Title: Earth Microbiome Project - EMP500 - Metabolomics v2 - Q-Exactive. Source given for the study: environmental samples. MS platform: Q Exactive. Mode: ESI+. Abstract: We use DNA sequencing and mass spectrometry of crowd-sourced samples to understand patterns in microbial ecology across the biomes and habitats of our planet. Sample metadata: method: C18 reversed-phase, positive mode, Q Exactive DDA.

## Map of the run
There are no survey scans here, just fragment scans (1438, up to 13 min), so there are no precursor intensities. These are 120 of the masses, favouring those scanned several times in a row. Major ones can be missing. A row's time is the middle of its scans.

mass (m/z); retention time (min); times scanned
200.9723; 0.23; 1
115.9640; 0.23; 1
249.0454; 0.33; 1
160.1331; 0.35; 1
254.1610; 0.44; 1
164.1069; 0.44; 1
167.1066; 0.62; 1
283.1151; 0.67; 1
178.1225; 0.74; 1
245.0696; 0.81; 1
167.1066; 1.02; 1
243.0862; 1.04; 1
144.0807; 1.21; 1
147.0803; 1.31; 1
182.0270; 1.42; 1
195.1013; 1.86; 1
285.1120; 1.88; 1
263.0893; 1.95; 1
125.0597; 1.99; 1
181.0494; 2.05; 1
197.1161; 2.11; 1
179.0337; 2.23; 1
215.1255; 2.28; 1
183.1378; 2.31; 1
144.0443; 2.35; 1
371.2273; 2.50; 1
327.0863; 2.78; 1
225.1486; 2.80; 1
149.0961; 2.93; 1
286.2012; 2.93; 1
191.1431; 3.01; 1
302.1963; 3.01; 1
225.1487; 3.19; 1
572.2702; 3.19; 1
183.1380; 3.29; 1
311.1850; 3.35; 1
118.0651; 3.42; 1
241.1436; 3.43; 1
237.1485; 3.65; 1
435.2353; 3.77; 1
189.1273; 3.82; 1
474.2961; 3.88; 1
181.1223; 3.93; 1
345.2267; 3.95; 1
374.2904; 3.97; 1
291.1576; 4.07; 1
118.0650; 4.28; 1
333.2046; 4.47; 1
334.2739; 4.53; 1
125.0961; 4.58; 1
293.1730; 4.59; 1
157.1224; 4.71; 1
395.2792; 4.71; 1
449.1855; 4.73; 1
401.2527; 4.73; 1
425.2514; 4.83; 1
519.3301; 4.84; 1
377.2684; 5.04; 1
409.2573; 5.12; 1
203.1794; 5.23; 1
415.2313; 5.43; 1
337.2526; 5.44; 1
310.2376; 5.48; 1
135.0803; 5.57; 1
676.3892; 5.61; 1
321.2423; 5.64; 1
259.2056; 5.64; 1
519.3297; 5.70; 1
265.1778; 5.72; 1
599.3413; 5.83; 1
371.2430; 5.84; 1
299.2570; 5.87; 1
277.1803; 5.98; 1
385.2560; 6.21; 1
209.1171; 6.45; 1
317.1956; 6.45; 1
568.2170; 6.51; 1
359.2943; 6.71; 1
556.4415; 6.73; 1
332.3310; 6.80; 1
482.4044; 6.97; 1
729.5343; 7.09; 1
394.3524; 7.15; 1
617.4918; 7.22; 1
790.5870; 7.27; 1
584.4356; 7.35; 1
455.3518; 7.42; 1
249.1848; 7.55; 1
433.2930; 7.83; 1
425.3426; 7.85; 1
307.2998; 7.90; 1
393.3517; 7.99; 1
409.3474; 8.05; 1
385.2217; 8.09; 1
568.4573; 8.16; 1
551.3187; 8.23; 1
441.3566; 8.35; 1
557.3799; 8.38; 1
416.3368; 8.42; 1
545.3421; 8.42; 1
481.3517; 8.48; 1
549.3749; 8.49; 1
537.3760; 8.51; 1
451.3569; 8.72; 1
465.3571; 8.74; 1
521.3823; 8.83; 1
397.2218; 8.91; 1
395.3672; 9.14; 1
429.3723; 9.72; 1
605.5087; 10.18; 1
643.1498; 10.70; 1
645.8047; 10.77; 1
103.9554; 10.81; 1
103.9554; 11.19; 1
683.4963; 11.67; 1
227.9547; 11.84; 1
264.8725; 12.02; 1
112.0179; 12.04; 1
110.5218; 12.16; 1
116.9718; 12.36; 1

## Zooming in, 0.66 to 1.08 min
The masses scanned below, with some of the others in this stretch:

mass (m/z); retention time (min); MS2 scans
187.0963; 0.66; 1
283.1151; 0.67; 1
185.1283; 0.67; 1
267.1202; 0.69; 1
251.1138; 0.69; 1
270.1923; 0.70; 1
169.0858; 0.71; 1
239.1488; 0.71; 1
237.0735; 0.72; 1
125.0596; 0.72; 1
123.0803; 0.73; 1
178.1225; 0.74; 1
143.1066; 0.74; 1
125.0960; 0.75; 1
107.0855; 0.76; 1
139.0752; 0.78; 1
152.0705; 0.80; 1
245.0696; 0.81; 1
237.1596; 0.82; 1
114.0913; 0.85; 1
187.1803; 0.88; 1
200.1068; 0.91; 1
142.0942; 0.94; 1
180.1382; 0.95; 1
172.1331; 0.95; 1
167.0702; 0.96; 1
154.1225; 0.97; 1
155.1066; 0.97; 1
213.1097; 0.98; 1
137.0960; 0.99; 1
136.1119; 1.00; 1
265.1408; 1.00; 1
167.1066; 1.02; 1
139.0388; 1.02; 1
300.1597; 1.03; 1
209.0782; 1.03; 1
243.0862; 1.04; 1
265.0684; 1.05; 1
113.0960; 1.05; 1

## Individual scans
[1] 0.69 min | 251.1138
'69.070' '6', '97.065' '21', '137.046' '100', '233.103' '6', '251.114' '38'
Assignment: Likely formula C11H14N4O3 ([M+H]+, ion C11H15N4O3+).
Peak assignments: 251.114 = C11H15N4O3+ precursor; 233.103 = C11H13N4O2+; 137.046 = C5H5N4O+; 97.065 = C6H9O+; 69.070 = C5H9+
Candidates for C11H14N4O3 [M+H]+, with the chance of each: O=C(O)CCCCCn1cnc2c(=O)[nH]cnc21 (in silico): 18%; Aristeromycin M, CC1CC(n2cnc3c(=O)[nH]cnc32)C(O)C1O: 6%; other: 76%

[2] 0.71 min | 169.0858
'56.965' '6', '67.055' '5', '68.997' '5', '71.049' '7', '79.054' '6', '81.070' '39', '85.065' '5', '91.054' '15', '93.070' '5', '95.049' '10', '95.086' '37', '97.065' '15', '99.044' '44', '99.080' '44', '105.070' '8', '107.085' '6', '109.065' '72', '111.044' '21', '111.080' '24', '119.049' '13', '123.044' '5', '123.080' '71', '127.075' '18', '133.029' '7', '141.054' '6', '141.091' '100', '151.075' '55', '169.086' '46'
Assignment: Composition C9H13O3+; not identified further.
Peak assignments: 169.086 = C9H13O3+ precursor; 151.075 = C9H11O2+; 141.091 = C8H13O2+; 141.054 = C7H9O3+; 127.075 = C7H11O2+; 123.080 = C8H11O+; 123.044 = C7H7O2+; 119.049 = C8H7O+; 111.080 = C7H11O+; 111.044 = C6H7O2+; 109.065 = C7H9O+; 107.085 = C8H11+; 105.070 = C8H9+; 99.080 = C6H11O+; 99.044 = C5H7O2+; 97.065 = C6H9O+; 95.086 = C7H11+; 95.049 = C6H7O+; 93.070 = C7H9+; 91.054 = C7H7+; 85.065 = C5H9O+; 81.070 = C6H9+; 79.054 = C6H7+; 71.049 = C4H7O+; 68.997 = C3HO2+; 67.055 = C5H7+

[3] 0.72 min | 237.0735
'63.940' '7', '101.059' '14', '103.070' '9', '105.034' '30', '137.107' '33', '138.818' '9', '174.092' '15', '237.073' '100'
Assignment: Tentative composition C10H14NaO5+. This ion alone may not settle the call.

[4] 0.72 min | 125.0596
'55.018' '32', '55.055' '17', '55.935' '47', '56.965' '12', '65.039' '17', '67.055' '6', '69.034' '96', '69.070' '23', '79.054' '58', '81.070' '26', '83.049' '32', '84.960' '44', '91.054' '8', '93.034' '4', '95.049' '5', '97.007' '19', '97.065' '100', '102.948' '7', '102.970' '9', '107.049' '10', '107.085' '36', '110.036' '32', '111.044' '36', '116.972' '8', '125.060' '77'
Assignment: Composition C7H9O2+; not identified further. Likely class: Phenols.
Peak assignments: 125.060 = C7H9O2+ precursor; 111.044 = C6H7O2+; 110.036 = C6H6O2+•; 107.049 = C7H7O+; 97.065 = C6H9O+; 95.049 = C6H7O+; 93.034 = C6H5O+; 83.049 = C5H7O+; 81.070 = C6H9+; 79.054 = C6H7+; 69.070 = C5H9+; 69.034 = C4H5O+; 67.055 = C5H7+; 65.039 = C5H5+; 55.055 = C4H7+; 55.018 = C3H3O+
Candidates for C7H8O2 [M+H]+, with the chance of each: Guaiacol, COc1ccccc1O: 35%; 4-Methylcatechol, Cc1ccc(O)c(O)c1: 5%; Methylhydroquinone, Cc1cc(O)ccc1O: 4%; 4-Methoxyphenol, COc1ccc(O)cc1: 4%; 3-methylcatechol, Cc1cccc(O)c1O: 3%; other: 49%

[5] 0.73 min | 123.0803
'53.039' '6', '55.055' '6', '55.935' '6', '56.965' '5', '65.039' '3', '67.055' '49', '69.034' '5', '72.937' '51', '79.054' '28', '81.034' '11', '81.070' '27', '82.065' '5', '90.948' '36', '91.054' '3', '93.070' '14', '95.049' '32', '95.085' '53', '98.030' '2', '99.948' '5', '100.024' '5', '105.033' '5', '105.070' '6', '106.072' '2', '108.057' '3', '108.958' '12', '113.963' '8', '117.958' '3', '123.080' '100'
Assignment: Composition C8H11O+; not identified further.
Peak assignments: 123.080 = C8H11O+ precursor; 105.070 = C8H9+; 95.085 = C7H11+; 95.049 = C6H7O+; 93.070 = C7H9+; 91.054 = C7H7+; 81.070 = C6H9+; 81.034 = C5H5O+; 79.054 = C6H7+; 69.034 = C4H5O+; 67.055 = C5H7+; 65.039 = C5H5+; 55.055 = C4H7+; 53.039 = C4H5+

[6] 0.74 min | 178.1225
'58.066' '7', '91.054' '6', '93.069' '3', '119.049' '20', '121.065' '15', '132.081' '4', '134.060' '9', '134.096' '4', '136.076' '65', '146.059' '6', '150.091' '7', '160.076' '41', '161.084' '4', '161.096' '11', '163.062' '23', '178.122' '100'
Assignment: Composition C11H16NO+; not identified further.
Peak assignments: 178.122 = C11H16NO+ precursor; 161.096 = C11H13O+; 150.091 = C9H12NO+; 136.076 = C8H10NO+; 134.096 = C9H12N+; 134.060 = C8H8NO+; 132.081 = C9H10N+; 121.065 = C8H9O+; 119.049 = C8H7O+; 93.069 = C7H9+; 91.054 = C7H7+; 58.066 = C3H8N+

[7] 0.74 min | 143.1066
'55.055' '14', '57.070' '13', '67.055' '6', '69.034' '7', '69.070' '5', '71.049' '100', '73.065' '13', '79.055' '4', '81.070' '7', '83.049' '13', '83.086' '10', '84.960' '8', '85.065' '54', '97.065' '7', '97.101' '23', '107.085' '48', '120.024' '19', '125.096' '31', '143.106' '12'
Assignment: Likely formula C8H14O2 ([M+H]+, ion C8H15O2+).
Peak assignments: 143.106 = C8H15O2+ precursor; 125.096 = C8H13O+; 107.085 = C8H11+; 97.101 = C7H13+; 97.065 = C6H9O+; 85.065 = C5H9O+; 83.086 = C6H11+; 83.049 = C5H7O+; 81.070 = C6H9+; 79.055 = C6H7+; 73.065 = C4H9O+; 71.049 = C4H7O+; 69.070 = C5H9+; 69.034 = C4H5O+; 67.055 = C5H7+; 57.070 = C4H9+; 55.055 = C4H7+

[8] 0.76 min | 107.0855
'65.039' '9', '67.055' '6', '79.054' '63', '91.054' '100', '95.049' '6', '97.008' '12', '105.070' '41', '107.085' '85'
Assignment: Composition C8H11+; not identified further.
Peak assignments: 107.085 = C8H11+ precursor; 91.054 = C7H7+; 79.054 = C6H7+; 67.055 = C5H7+; 65.039 = C5H5+

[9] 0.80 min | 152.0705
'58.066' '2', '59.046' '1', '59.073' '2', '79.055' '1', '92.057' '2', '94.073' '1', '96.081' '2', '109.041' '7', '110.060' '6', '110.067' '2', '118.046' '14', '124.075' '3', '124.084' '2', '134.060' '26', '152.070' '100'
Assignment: Likely formula C8H9NO2 ([M+H]+, ion C8H10NO2+).
Peak assignments: 152.070 = C8H10NO2+ precursor; 134.060 = C8H8NO+; 124.075 = C7H10NO+; 110.060 = C6H8NO+; 96.081 = C6H10N+; 79.055 = C6H7+
Candidates, with the chance of each: pyridoxine, Cc1ncc(CO)c(CO)c1O as [M+H-H2O]+: 13%; 7-oxa-8-azatricyclo[4.3.1.01,6]dec-8-en-5-one, O=C1CCCC23C=NOC12C3 as [M+H]+: 7%; 10-oxa-3-azatricyclo[5.2.1.01,5]dec-5-en-4-one, O=C1NCC23CCC(C=C12)O3 as [M+H]+: 5%; N-Methylanthranilic Acid, CNc1ccccc1C(=O)O as [M+H]+: 4%; other: 71%

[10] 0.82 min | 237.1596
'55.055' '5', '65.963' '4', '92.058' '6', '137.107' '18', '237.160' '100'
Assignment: Composition C13H21N2O2+; not identified further.
Peak assignments: 237.160 = C13H21N2O2+ precursor; 137.107 = C8H13N2+; 55.055 = C4H7+

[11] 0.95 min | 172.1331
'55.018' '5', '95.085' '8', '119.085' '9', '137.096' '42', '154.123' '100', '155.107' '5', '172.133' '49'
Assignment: Neutral formula C9H17NO2 ([M+H]+); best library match gabapentin, SMILES C1CCCC(CN)(CC(=O)O)C1. Belongs to Carboxylic acids and derivatives.
Peak assignments: 172.133 = C9H18NO2+ precursor; 155.107 = C9H15O2+; 154.123 = C9H16NO+; 137.096 = C9H13O+; 119.085 = C9H11+; 95.085 = C7H11+; 55.018 = C3H3O+

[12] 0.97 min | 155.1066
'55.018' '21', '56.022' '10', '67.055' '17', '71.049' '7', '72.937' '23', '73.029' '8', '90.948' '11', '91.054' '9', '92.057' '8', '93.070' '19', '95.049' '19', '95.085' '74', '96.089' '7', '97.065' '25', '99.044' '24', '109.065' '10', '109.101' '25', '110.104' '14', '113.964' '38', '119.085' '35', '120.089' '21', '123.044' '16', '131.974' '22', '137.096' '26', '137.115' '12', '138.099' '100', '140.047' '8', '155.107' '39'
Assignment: Comes out with scan 11, and together they fit one molecule, C9H17NO2, as [M+H]+ there and [M+H-NH3]+ here. That would make the ion C9H15O2+.
Peak assignments: 155.107 = C9H15O2+ precursor; 137.096 = C9H13O+; 119.085 = C9H11+; 109.101 = C8H13+; 109.065 = C7H9O+; 99.044 = C5H7O2+; 97.065 = C6H9O+; 95.085 = C7H11+; 95.049 = C6H7O+; 93.070 = C7H9+; 91.054 = C7H7+; 73.029 = C3H5O2+; 71.049 = C4H7O+; 67.055 = C5H7+; 55.018 = C3H3O+
Candidates for C9H14O2 [M+H]+, with the chance of each: Octahydrocoumarin, trans-(-)-, O=C1CCC2CCCCC2O1: 25%; 5-pentyl-3H-furan-2-one, CCCCCC1=CCC(=O)O1: 13%; 5-pent-4-enyloxolan-2-one, C=CCCCC1CCC(=O)O1: 11%; other: 51%

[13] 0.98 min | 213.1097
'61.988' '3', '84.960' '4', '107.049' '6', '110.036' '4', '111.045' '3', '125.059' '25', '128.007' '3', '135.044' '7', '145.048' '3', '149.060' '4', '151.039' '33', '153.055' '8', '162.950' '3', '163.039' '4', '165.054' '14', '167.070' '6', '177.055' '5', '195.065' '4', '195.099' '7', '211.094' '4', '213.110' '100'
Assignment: Tentative composition C9H18NaO4+. The call may need more than this one scan.

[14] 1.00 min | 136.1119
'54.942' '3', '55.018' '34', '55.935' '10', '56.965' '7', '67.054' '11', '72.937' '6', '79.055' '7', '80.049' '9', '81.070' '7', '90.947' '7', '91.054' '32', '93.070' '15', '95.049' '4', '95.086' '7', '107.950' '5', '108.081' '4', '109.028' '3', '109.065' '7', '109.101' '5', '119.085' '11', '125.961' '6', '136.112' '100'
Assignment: Composition C9H14N+; not identified further.
Peak assignments: 136.112 = C9H14N+ precursor; 119.085 = C9H11+; 109.101 = C8H13+; 108.081 = C7H10N+; 95.086 = C7H11+; 93.070 = C7H9+; 91.054 = C7H7+; 81.070 = C6H9+; 80.049 = C5H6N+; 79.055 = C6H7+; 67.054 = C5H7+

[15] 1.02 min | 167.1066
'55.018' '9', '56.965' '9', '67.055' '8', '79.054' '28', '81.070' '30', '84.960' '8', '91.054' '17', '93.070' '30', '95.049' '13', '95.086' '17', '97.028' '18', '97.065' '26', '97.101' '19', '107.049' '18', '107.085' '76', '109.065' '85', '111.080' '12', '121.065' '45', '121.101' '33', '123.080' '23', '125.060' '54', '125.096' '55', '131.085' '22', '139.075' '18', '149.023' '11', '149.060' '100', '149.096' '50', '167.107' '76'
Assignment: Composition C10H15O2+; not identified further. Possibly formed in the source.
Peak assignments: 167.107 = C10H15O2+ precursor; 149.096 = C10H13O+; 139.075 = C8H11O2+; 131.085 = C10H11+; 125.096 = C8H13O+; 125.060 = C7H9O2+; 123.080 = C8H11O+; 121.065 = C8H9O+; 111.080 = C7H11O+; 109.065 = C7H9O+; 107.085 = C8H11+; 107.049 = C7H7O+; 97.101 = C7H13+; 97.065 = C6H9O+; 97.028 = C5H5O2+; 95.086 = C7H11+; 95.049 = C6H7O+; 93.070 = C7H9+; 91.054 = C7H7+; 81.070 = C6H9+; 79.054 = C6H7+; 67.055 = C5H7+; 55.018 = C3H3O+

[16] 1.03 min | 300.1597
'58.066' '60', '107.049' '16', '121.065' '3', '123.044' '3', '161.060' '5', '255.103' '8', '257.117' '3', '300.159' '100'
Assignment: Likely C[N+]1(C)CCc2cc(O)c(O)cc2C1Cc1ccc(O)cc1 (C18H22NO3, [M]+). Likely class: Isoquinolines and derivatives.
Peak assignments: 300.159 = C18H22NO3+ precursor; 257.117 = C16H17O3+; 161.060 = C10H9O2+; 123.044 = C7H7O2+; 121.065 = C8H9O+; 107.049 = C7H7O+ hydroxybenzyl; 58.066 = C3H8N+ dimethyliminium
Candidates for C18H22NO3 [M]+, with the chance of each: C[N+]1(C)CCc2cc(O)c(O)cc2C1Cc1ccc(O)cc1: 74%; other: 26%

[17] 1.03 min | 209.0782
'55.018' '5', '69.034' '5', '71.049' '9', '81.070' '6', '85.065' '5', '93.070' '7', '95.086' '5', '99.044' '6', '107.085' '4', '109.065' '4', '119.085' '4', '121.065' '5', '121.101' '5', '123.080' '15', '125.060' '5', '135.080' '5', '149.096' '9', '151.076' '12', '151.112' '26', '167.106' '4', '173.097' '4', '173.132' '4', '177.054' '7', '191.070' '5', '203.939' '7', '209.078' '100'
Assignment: Tentative composition C9H14NaO4+. This scan alone may not settle the call.
Peak assignments: 209.078 = C9H14NaO4+ precursor; 151.076 = C9H11O2+; 135.080 = C9H11O+; 125.060 = C7H9O2+; 123.080 = C8H11O+; 121.065 = C8H9O+; 109.065 = C7H9O+; 107.085 = C8H11+; 99.044 = C5H7O2+; 95.086 = C7H11+; 93.070 = C7H9+; 85.065 = C5H9O+; 81.070 = C6H9+; 71.049 = C4H7O+; 69.034 = C4H5O+; 55.018 = C3H3O+

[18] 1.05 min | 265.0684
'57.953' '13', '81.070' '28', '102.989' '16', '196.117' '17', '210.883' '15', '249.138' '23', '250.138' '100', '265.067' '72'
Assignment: Composition C11H14NaO6+; not identified further. This ion alone may not settle the call.

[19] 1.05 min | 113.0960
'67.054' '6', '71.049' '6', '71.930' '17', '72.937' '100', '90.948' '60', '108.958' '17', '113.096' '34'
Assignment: Tentative composition C7H13O+. Some main peaks are unassigned, so the spectrum may be mixed.

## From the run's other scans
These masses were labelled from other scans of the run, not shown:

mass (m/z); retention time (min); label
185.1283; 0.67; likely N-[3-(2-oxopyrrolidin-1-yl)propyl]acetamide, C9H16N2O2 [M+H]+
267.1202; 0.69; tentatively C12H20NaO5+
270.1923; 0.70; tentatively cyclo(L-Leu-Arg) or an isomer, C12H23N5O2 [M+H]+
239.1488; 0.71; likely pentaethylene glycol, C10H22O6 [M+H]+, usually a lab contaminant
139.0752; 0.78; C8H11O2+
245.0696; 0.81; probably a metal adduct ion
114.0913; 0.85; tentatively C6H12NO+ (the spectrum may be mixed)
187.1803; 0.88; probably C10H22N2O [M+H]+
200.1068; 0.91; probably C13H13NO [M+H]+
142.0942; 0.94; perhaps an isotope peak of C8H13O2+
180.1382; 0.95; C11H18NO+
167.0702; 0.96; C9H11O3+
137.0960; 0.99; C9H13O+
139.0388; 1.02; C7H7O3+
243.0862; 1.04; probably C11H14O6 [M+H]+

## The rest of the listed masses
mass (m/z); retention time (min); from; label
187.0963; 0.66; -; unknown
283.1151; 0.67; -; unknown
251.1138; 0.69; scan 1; probably C11H14N4O3 [M+H]+
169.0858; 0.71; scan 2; C9H13O3+
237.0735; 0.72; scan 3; tentatively C10H14NaO5+
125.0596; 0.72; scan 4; C7H9O2+
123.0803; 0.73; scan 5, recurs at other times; C8H11O+ (perhaps background, or a peak's tail)
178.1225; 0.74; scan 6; C11H16NO+
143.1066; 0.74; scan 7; probably C8H14O2 [M+H]+
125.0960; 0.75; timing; probably [M+H-H2O]+ of the molecule that gives 143.1066 (C8H14O2)
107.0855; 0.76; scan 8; C8H11+
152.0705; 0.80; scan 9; probably C8H9NO2 [M+H]+
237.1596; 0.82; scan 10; C13H21N2O2+
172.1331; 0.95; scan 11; putatively gabapentin, C9H17NO2 [M+H]+
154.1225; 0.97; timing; probably [M+H-H2O]+ of the molecule that gives 172.1331 (putatively gabapentin)
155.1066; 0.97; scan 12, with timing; probably [M+H-NH3]+ of the molecule that gives 172.1331 (putatively gabapentin)
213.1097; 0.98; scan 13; tentatively C9H18NaO4+
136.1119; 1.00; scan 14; C9H14N+
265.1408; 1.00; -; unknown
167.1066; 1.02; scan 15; C10H15O2+
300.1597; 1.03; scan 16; likely C[N+]1(C)CCc2cc(O)c(O)cc2C1Cc1ccc(O)cc1, C18H22NO3 [M]+
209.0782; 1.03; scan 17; tentatively C9H14NaO4+
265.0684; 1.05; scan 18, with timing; probably [M+Na]+ of the molecule that gives 243.0862 (C11H14O6)
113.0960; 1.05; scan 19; tentatively C7H13O+ (the spectrum may be mixed)

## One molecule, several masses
- At 0.74 min, 2 masses probably come from one molecule, C8H14O2: 143.1066 [M+H]+ and 125.0960 [M+H-H2O]+.
- At 0.95 min, 3 masses probably come from one molecule, putatively gabapentin (C9H17NO2): 172.1331 [M+H]+, 154.1225 [M+H-H2O]+ and 155.1066 [M+H-NH3]+.
- At 1.04 min, 2 masses probably come from one molecule, C11H14O6: 243.0862 [M+H]+ and 265.0684 [M+Na]+.